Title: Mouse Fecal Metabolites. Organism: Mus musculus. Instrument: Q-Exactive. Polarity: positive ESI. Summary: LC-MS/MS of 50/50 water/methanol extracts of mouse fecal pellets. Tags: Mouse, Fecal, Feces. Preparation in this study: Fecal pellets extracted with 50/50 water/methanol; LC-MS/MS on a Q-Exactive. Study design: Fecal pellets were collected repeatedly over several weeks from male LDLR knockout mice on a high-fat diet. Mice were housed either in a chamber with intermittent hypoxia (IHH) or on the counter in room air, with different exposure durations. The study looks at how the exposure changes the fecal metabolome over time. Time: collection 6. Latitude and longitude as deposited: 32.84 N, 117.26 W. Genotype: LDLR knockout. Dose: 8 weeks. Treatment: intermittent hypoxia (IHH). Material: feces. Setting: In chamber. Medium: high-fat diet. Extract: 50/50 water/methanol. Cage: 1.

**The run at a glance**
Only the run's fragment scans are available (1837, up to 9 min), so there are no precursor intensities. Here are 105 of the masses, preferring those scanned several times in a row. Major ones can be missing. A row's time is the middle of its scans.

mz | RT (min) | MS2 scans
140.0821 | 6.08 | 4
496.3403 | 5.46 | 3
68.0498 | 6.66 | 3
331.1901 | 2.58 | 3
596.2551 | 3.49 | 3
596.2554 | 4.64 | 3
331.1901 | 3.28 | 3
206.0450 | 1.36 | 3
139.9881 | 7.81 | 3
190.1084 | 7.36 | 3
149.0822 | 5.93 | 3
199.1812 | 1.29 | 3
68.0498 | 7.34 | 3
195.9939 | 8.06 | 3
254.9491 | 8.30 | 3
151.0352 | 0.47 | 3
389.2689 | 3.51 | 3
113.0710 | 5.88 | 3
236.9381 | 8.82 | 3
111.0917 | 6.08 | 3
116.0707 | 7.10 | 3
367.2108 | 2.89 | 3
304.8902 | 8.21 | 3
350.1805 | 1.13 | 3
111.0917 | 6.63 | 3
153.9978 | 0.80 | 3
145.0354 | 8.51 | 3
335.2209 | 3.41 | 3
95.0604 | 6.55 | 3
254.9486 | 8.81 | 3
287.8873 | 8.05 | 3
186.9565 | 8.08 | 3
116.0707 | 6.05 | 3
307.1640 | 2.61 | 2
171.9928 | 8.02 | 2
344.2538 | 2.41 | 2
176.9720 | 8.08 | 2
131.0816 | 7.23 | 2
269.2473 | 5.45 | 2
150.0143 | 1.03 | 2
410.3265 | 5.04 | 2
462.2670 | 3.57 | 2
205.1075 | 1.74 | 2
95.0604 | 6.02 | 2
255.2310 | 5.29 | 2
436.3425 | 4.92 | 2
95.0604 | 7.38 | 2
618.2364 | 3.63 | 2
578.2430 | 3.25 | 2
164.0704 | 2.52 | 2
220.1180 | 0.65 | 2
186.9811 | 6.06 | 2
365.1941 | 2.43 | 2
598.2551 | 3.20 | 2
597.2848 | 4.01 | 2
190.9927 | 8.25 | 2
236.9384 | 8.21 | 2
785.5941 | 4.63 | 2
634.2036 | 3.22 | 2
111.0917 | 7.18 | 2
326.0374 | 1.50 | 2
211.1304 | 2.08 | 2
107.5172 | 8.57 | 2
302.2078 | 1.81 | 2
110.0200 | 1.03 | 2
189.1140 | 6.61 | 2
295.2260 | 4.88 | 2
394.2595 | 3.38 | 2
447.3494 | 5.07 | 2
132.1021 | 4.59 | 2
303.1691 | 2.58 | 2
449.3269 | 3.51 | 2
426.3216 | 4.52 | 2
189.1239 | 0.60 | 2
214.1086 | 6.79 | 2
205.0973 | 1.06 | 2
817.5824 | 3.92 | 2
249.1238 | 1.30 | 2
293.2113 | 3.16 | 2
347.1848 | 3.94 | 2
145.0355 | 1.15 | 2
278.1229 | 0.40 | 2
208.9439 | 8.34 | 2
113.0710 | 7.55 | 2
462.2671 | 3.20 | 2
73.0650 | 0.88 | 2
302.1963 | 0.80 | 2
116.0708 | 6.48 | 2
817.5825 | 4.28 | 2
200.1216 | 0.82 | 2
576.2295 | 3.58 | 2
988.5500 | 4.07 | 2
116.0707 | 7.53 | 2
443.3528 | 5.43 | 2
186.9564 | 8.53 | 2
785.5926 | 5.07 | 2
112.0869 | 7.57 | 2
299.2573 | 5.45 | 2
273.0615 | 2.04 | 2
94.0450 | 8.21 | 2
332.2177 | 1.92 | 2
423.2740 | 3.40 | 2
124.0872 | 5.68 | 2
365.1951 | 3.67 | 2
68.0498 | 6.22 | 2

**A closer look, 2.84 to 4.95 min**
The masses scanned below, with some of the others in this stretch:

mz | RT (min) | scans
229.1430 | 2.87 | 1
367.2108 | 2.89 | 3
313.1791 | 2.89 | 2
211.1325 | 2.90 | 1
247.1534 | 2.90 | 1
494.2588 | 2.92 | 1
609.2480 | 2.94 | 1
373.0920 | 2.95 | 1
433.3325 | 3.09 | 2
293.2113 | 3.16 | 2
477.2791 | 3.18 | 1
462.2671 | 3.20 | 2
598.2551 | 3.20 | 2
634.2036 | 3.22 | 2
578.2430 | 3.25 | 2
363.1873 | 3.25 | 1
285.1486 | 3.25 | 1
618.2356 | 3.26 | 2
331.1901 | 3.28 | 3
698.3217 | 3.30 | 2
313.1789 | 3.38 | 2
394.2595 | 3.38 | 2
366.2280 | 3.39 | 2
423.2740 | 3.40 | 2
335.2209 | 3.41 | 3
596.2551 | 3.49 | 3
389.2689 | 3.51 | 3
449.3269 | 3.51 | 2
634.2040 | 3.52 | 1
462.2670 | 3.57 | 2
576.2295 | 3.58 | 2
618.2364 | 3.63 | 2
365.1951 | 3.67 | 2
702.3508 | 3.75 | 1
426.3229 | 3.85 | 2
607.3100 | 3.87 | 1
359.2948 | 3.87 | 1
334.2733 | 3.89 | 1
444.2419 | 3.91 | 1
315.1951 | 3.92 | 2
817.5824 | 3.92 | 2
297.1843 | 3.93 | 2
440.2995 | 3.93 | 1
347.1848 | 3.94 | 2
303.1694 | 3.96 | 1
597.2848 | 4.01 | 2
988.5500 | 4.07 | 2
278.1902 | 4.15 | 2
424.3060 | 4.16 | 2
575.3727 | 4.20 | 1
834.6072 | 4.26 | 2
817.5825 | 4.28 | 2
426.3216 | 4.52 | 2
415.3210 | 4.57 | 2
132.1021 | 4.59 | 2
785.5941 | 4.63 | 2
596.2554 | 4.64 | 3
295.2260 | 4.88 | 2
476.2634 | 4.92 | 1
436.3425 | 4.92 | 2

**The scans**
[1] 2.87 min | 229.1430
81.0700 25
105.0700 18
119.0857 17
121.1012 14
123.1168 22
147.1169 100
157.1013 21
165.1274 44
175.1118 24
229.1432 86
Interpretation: Ion formula C12H21O4+; adduct and structure open. Confidence 1.00.
Fragment ions:
m/z 81.0700 C6H9+
m/z 105.0700 C8H9+
m/z 119.0857 C9H11+
m/z 121.1012 C9H13+
m/z 123.1168 C9H15+
m/z 147.1169 C11H15+
m/z 157.1013 C12H13+
m/z 165.1274 C11H17O+ (loss of CH2O2 + H2O)
m/z 175.1118 C12H15O+ (loss of 3 H2O)
m/z 229.1432 C12H21O4+ precursor

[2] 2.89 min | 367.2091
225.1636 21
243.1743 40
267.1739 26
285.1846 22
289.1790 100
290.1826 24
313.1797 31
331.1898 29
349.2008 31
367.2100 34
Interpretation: C20H31O6+; most likely C20H30O6 as [M+H]+. No structure assigned. Confidence 0.90.
Fragment ions:
m/z 225.1636 C17H21+
m/z 243.1743 C17H23O+
m/z 267.1739 C19H23O+
m/z 285.1846 C19H25O2+
m/z 289.1790 C18H25O3+ (loss of C2H6O3)
m/z 313.1797 C20H25O3+ (loss of 3 H2O)
m/z 331.1898 C20H27O4+ (loss of 2 H2O)
m/z 349.2008 C20H29O5+ (loss of H2O)
m/z 367.2100 C20H31O6+ precursor

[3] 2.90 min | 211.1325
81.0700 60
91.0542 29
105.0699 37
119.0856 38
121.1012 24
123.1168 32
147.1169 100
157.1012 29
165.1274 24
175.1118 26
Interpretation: Ion formula C12H19O3+; adduct and structure open. May be an in-source fragment. Confidence 1.00.
Fragment ions:
m/z 81.0700 C6H9+
m/z 91.0542 C7H7+
m/z 105.0699 C8H9+
m/z 119.0856 C9H11+ (loss of C3H8O3)
m/z 121.1012 C9H13+ (loss of C3H6O3)
m/z 123.1168 C9H15+ (loss of C3H4O3)
m/z 147.1169 C11H15+ (loss of CH2O2 + H2O)
m/z 157.1012 C12H13+ (loss of 3 H2O)
m/z 165.1274 C11H17O+ (loss of CH2O2)
m/z 175.1118 C12H15O+ (loss of 2 H2O)

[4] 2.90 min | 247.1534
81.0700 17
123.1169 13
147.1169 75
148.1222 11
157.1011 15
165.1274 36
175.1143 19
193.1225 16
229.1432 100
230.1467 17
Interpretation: C12H23O5+; most likely C12H22O5 as [M+H]+. No structure assigned. Confidence 0.99.
Fragment ions:
m/z 81.0700 C6H9+
m/z 123.1169 C9H15+
m/z 147.1169 C11H15+
m/z 157.1011 C12H13+
m/z 165.1274 C11H17O+
m/z 193.1225 C12H17O2+ (loss of 3 H2O)
m/z 229.1432 C12H21O4+ (loss of H2O)

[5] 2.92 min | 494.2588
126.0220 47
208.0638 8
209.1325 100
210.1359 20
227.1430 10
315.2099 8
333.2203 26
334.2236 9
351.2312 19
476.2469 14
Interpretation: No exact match. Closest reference: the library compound, CC(CCC(=O)NCCS(=O)(=O)O)C1CCC2C3C=CC4CC(=O)CCC4(C)C3CC(O)C12C ([M+H]+ 496.2727), shifted by -2.0157 (-H2). So [M+H]+ of C26H39NO6S. The formula is firmer than the structure.
Fragment ions:
m/z 126.0220 C2H8NO3S+
m/z 208.0638 C7H14NO4S+
m/z 209.1325 C16H17+
m/z 227.1430 C16H19O+
m/z 315.2099 C24H27+
m/z 333.2203 C24H29O+
m/z 351.2312 C24H31O2+
m/z 476.2469 C26H38NO5S+ (loss of H2O)

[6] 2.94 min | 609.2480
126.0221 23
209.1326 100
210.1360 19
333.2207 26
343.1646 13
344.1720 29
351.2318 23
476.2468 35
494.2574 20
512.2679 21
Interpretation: C26H45N2O10S2+; most likely C26H41NO10S2 as [M+NH4]+. No structure assigned. Confidence 0.94. Likely class: Steroids and steroid derivatives.
Fragment ions:
m/z 126.0221 C2H8NO3S+
m/z 476.2468 C22H38NO10+
m/z 512.2679 C26H42NO7S+ (loss of H3NO3S)

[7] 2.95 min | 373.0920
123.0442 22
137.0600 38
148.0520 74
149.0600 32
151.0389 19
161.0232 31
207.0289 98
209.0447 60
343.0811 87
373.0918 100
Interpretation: C19H17O8+; most likely C19H16O8 as [M+H]+. No structure assigned. Confidence 0.99. Likely class: Coumarinolignans.
Fragment ions:
m/z 123.0442 C7H7O2+
m/z 137.0600 C8H9O2+
m/z 148.0520 C9H8O2+•
m/z 149.0600 C9H9O2+
m/z 151.0389 C8H7O3+
m/z 161.0232 C9H5O3+
m/z 207.0289 C10H7O5+
m/z 209.0447 C10H9O5+
m/z 343.0811 C18H15O7+ (loss of CH2O)
m/z 373.0918 C19H17O8+ precursor
Candidates for C19H16O8 [M+H]+, with the chance of each:
0.14 COc1c2c(cc3ccc(=O)oc13)OC(c1ccc(O)c(O)c1)C(CO)O2
0.05 COc1cc2ccc(=O)oc2c2c1OC(c1ccc(O)c(O)c1)C(CO)O2 (in silico)
0.03 COc1cc2ccc(=O)oc2c2c1OC(CO)C(c1ccc(O)c(O)c1)O2 (in silico)
0.78 other

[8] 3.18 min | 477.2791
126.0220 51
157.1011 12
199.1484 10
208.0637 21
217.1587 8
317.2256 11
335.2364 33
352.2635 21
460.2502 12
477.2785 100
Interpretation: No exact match. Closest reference: a known compound, CC(CCC(=O)NCCS(=O)(=O)O)C1CCC2C3C(O)CC4CC(=O)CCC4(C)C3CC(O)C12C ([M+H-2H2O]+ 478.2622), shifted by -0.9840 (+HN -O). That gives C26H41N2O4S+. The formula is firmer than the structure.
Fragment ions:
m/z 126.0220 C2H8NO3S+
m/z 157.1011 C12H13+
m/z 199.1484 C15H19+
m/z 208.0637 C7H14NO4S+
m/z 352.2635 C24H34NO+
m/z 460.2502 C26H38NO4S+ (loss of NH3)
m/z 477.2785 C26H41N2O4S+ precursor

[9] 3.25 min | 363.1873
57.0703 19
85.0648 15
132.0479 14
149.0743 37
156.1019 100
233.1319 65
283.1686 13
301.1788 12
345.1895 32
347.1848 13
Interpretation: By mass alone: 57.0703 C4H9+.

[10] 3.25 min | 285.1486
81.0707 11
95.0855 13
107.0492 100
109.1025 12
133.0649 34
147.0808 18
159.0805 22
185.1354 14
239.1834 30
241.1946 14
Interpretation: Tentatively Enterodiol, OCC(Cc1cccc(O)c1)C(CO)Cc1cccc(O)c1 (C18H22O4, [M+H-H2O]+). This scan alone may not settle the call. Confidence 0.62.
Fragment ions:
m/z 81.0707 C6H9+
m/z 95.0855 C7H11+
m/z 107.0492 C7H7O+
m/z 133.0649 C9H9O+
m/z 147.0808 C10H11O+
m/z 159.0805 C11H11O+
Candidates, with the chance of each:
0.62 Enterodiol, OCC(Cc1cccc(O)c1)C(CO)Cc1cccc(O)c1 as [M+H-H2O]+
0.19 Oc1cccc(CC2COCC2Cc2cccc(O)c2)c1 as [M+H]+
0.19 other

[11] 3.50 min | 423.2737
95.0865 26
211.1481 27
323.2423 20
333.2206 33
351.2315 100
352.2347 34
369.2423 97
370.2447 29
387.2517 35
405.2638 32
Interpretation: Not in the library, but it fragments like 3a-7,12-diketo-cholanic-acid (CC(CCC(=O)O)C1CCC2C3C(=O)CC4CC(O)CCC4(C)C3CC(=O)C12C) offset by +18.0106 = +H2O. That gives C24H39O6+. Treat the relationship as a lead only.
Fragment ions:
m/z 95.0865 C7H11+
m/z 211.1481 C16H19+
m/z 323.2423 C16H35O6+
m/z 351.2315 C24H31O2+
m/z 369.2423 C24H33O3+ (loss of 3 H2O)
m/z 405.2638 C24H37O5+ (loss of H2O)

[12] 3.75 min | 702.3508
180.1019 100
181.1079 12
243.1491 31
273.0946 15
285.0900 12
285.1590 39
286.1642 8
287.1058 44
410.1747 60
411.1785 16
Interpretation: Candidate ion formulas, none certain: C41H47F3N3O4+, score 0.89. The first would be C41H46F3N3O4 as [M+H]+. Assuming C41H47F3N3O4+: assigned ions: 273.0946 C13H15F2O4+, 180.1019 C10H14NO2+.

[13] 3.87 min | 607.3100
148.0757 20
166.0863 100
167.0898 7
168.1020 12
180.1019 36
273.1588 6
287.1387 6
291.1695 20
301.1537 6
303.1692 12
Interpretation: C33H43N4O7+; most likely C33H42N4O7 as [M+H]+. No structure assigned. Confidence 0.96.
Fragment ions:
m/z 148.0757 C9H10NO+
m/z 166.0863 C9H12NO2+
m/z 168.1020 C9H14NO2+
m/z 180.1019 C10H14NO2+
m/z 273.1588 C16H21N2O2+
m/z 287.1387 C16H19N2O3+
m/z 291.1695 C16H23N2O3+
m/z 301.1537 C17H21N2O3+
m/z 303.1692 C17H23N2O3+

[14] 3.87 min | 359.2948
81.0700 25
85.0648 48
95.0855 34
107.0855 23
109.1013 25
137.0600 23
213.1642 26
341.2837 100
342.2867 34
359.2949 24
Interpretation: Ion formula C24H39O2+; adduct and structure open. Confidence 1.00.
Fragment ions:
m/z 81.0700 C6H9+
m/z 85.0648 C5H9O+
m/z 95.0855 C7H11+
m/z 107.0855 C8H11+
m/z 109.1013 C8H13+
m/z 137.0600 C8H9O2+
m/z 213.1642 C16H21+
m/z 341.2837 C24H37O+ (loss of H2O)
m/z 359.2949 C24H39O2+ precursor

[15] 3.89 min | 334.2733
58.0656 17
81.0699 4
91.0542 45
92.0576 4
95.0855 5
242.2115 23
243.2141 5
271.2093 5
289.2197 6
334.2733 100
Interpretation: C21H36NO2+; most likely C21H36NO2 as [M]+. No structure assigned. Confidence 0.92.
Fragment ions:
m/z 58.0656 C3H8N+
m/z 81.0699 C6H9+
m/z 91.0542 C7H7+
m/z 95.0855 C7H11+
m/z 242.2115 C14H28NO2+ (loss of C7H8)
m/z 334.2733 C21H36NO2+ precursor
Candidates for C21H36NO2 [M]+, with the chance of each:
0.22 C[N+](C)(CCCCCCCCCCCC(=O)O)Cc1ccccc1 (in silico)
0.78 other

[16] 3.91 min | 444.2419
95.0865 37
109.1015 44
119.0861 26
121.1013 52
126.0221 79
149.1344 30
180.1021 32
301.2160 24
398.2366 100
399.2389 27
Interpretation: Ion formula probably C22H38NO6S+. Confidence 0.70.
Fragment ions:
m/z 95.0865 C7H11+
m/z 109.1015 C8H13+
m/z 119.0861 C9H11+
m/z 121.1013 C9H13+
m/z 126.0221 C2H8NO3S+
m/z 180.1021 C10H14NO2+
m/z 301.2160 C20H29O2+
m/z 398.2366 C21H36NO4S+ (loss of CH2O2)

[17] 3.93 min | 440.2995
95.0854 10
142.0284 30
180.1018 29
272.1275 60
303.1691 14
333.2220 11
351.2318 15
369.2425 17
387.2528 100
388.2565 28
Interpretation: Ion formula C24H42NO6+; adduct and structure open. Confidence 0.99.
Fragment ions:
m/z 95.0854 C7H11+
m/z 180.1018 C10H14NO2+
m/z 351.2318 C24H31O2+
m/z 369.2425 C24H33O3+
m/z 387.2528 C24H35O4+ (loss of 2 H2O + NH3)

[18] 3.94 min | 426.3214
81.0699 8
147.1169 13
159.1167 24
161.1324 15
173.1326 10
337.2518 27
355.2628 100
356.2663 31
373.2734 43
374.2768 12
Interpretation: cholic acid, CC(CCC(=O)O)C1CCC2C3C(O)CC4CC(O)CCC4(C)C3CC(O)C12C or a close isomer (C24H40O5, [M+NH4]+). Confidence 0.97.
Fragment ions:
m/z 81.0699 C6H9+
m/z 147.1169 C11H15+
m/z 159.1167 C12H15+
m/z 161.1324 C12H17+
m/z 173.1326 C13H17+
m/z 337.2518 C24H33O+
m/z 355.2628 C24H35O2+
m/z 373.2734 C24H37O3+ (loss of 2 H2O + NH3)
Candidates for C24H40O5 [M+NH4]+, with the chance of each:
0.45 cholic acid, CC(CCC(=O)O)C1CCC2C3C(O)CC4CC(O)CCC4(C)C3CC(O)C12C
0.10 Muricholic acid, CC(CCC(=O)O)C1CCC2C3C(O)C(O)C4CC(O)CCC4(C)C3CCC12C
0.07 CC(CCC(=O)O)C1C(O)CC2C3C(O)CC4CCCCC4(C)C3CC(O)C21C
0.05 CC(CCC(=O)O)C1CC(O)C2C3CCC4CC(O)CCC4(C)C3C(O)CC12C
0.04 1,3,12-Trihydroxycholan-24-oic acid, CC(CCC(=O)O)C1CCC2C3CCC4CC(O)CC(O)C4(C)C3CC(O)C12C
0.29 other

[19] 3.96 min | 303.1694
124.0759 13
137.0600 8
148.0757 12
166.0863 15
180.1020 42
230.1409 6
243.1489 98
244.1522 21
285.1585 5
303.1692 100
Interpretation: C17H23N2O3+; most likely C17H22N2O3 as [M+H]+. No structure assigned. Confidence 0.98.
Fragment ions:
m/z 124.0759 C7H10NO+
m/z 137.0600 C8H9O2+
m/z 148.0757 C9H10NO+
m/z 166.0863 C9H12NO2+
m/z 180.1020 C10H14NO2+
m/z 243.1489 C15H19N2O+ (loss of C2H4O2)
m/z 285.1585 C17H21N2O2+ (loss of H2O)
m/z 303.1692 C17H23N2O3+ precursor
Candidates for C17H22N2O3 [M+H]+, with the chance of each:
0.16 CCC1=C(C)C(=O)NC1=Cc1[nH]c(C)c(CCC(=O)O)c1C
0.84 other

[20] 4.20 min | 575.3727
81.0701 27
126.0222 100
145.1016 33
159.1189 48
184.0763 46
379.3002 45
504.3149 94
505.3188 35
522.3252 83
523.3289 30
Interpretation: Formula C29H51NO7S ([M+NH4]+), rings plus double bonds: 5. No structure assigned.
Fragment ions:
m/z 81.0701 C6H9+
m/z 126.0222 C2H8NO3S+
m/z 145.1016 C11H13+
m/z 184.0763 C12H10NO+
m/z 504.3149 C29H46NO4S+
m/z 522.3252 C29H48NO5S+ (loss of 2 H2O + NH3)

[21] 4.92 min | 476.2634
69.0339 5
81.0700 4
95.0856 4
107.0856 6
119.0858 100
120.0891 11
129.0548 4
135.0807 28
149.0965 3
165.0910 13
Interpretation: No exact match. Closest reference: Eplerenone, COC(=O)C1C=C2CC(=O)CCC2(C)C23OC2CC2(C)C(CCC24CCC(=O)O4)C13 ([M+NH4]+ 432.2381), shifted by +44.0262 (+C2H4O). Likely C26H34O7, observed as [M+NH4]+. The formula is firmer than the structure.
Fragment ions:
m/z 69.0339 C4H5O+
m/z 107.0856 C8H11+
m/z 119.0858 C9H11+
m/z 129.0548 C6H9O3+
m/z 135.0807 C9H11O+
m/z 149.0965 C10H13O+

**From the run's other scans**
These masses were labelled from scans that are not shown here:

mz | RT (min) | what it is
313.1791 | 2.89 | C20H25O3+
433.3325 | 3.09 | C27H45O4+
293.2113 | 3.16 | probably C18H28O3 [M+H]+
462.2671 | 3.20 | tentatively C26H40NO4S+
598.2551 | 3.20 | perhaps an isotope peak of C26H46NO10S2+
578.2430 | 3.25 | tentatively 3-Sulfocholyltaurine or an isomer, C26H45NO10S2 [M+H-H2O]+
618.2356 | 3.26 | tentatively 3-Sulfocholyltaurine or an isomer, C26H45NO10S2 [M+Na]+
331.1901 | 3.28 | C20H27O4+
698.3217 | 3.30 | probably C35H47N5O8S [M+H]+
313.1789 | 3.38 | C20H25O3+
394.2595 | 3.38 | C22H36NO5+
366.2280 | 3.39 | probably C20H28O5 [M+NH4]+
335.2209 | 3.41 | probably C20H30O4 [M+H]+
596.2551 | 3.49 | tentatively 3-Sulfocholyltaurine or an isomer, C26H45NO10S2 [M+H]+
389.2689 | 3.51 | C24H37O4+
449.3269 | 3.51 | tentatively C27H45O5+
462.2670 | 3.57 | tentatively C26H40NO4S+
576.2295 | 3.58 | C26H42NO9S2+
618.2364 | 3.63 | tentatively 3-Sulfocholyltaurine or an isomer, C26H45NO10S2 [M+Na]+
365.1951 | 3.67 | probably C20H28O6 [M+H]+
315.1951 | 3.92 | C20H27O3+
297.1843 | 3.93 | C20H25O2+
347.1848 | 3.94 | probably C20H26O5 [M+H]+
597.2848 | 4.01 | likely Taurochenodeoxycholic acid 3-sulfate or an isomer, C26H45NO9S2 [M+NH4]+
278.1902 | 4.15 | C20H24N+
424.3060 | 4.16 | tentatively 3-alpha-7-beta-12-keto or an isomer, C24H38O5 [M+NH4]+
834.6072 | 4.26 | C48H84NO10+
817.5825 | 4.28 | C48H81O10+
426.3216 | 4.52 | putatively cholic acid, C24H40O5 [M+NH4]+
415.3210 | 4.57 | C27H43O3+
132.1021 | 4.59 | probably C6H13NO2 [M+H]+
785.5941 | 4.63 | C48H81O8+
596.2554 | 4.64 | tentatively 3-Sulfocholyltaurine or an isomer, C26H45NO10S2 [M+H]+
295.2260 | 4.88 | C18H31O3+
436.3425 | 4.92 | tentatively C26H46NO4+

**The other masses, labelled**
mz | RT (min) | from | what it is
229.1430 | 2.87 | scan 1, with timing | probably [M+H-H2O]+ of the molecule that gives 247.1534 (C12H22O5)
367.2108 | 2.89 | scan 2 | probably C20H30O6 [M+H]+
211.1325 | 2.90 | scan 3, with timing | probably [M+H-2H2O]+ of the molecule that gives 247.1534 (C12H22O5)
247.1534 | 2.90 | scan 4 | probably C12H22O5 [M+H]+
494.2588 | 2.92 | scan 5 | probably C26H39NO6S [M+H]+
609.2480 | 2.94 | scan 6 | probably C26H41NO10S2 [M+NH4]+
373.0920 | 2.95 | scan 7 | probably C19H16O8 [M+H]+
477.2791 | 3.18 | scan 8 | C26H41N2O4S+
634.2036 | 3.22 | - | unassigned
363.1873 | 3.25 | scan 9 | unassigned
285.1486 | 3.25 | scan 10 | tentatively Enterodiol, C18H22O4 [M+H-H2O]+
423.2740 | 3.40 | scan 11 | C24H39O6+
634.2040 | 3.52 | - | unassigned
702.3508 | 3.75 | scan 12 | unassigned
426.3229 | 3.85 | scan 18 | cholic acid or an isomer, C24H40O5 [M+NH4]+
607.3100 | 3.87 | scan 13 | probably C33H42N4O7 [M+H]+
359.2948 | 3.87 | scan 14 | C24H39O2+
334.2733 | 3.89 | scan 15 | probably C21H36NO2 [M]+
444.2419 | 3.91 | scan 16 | tentatively C22H38NO6S+
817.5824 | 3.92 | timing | probably [2M+H]+ of the molecule that gives 426.3229 (cholic acid or an isomer)
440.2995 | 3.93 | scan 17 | C24H42NO6+
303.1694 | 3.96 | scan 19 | probably C17H22N2O3 [M+H]+
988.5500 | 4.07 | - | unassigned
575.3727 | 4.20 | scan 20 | probably C29H51NO7S [M+NH4]+
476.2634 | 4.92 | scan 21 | probably C26H34O7 [M+NH4]+

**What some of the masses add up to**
- At 2.90 min, 3 masses probably come from one molecule, C12H22O5: 247.1534 [M+H]+, 229.1430 [M+H-H2O]+ and 211.1325 [M+H-2H2O]+.
- At 3.85 min, 2 masses probably come from one molecule, cholic acid or an isomer (C24H40O5): 426.3229 [M+NH4]+ and 817.5824 [2M+H]+.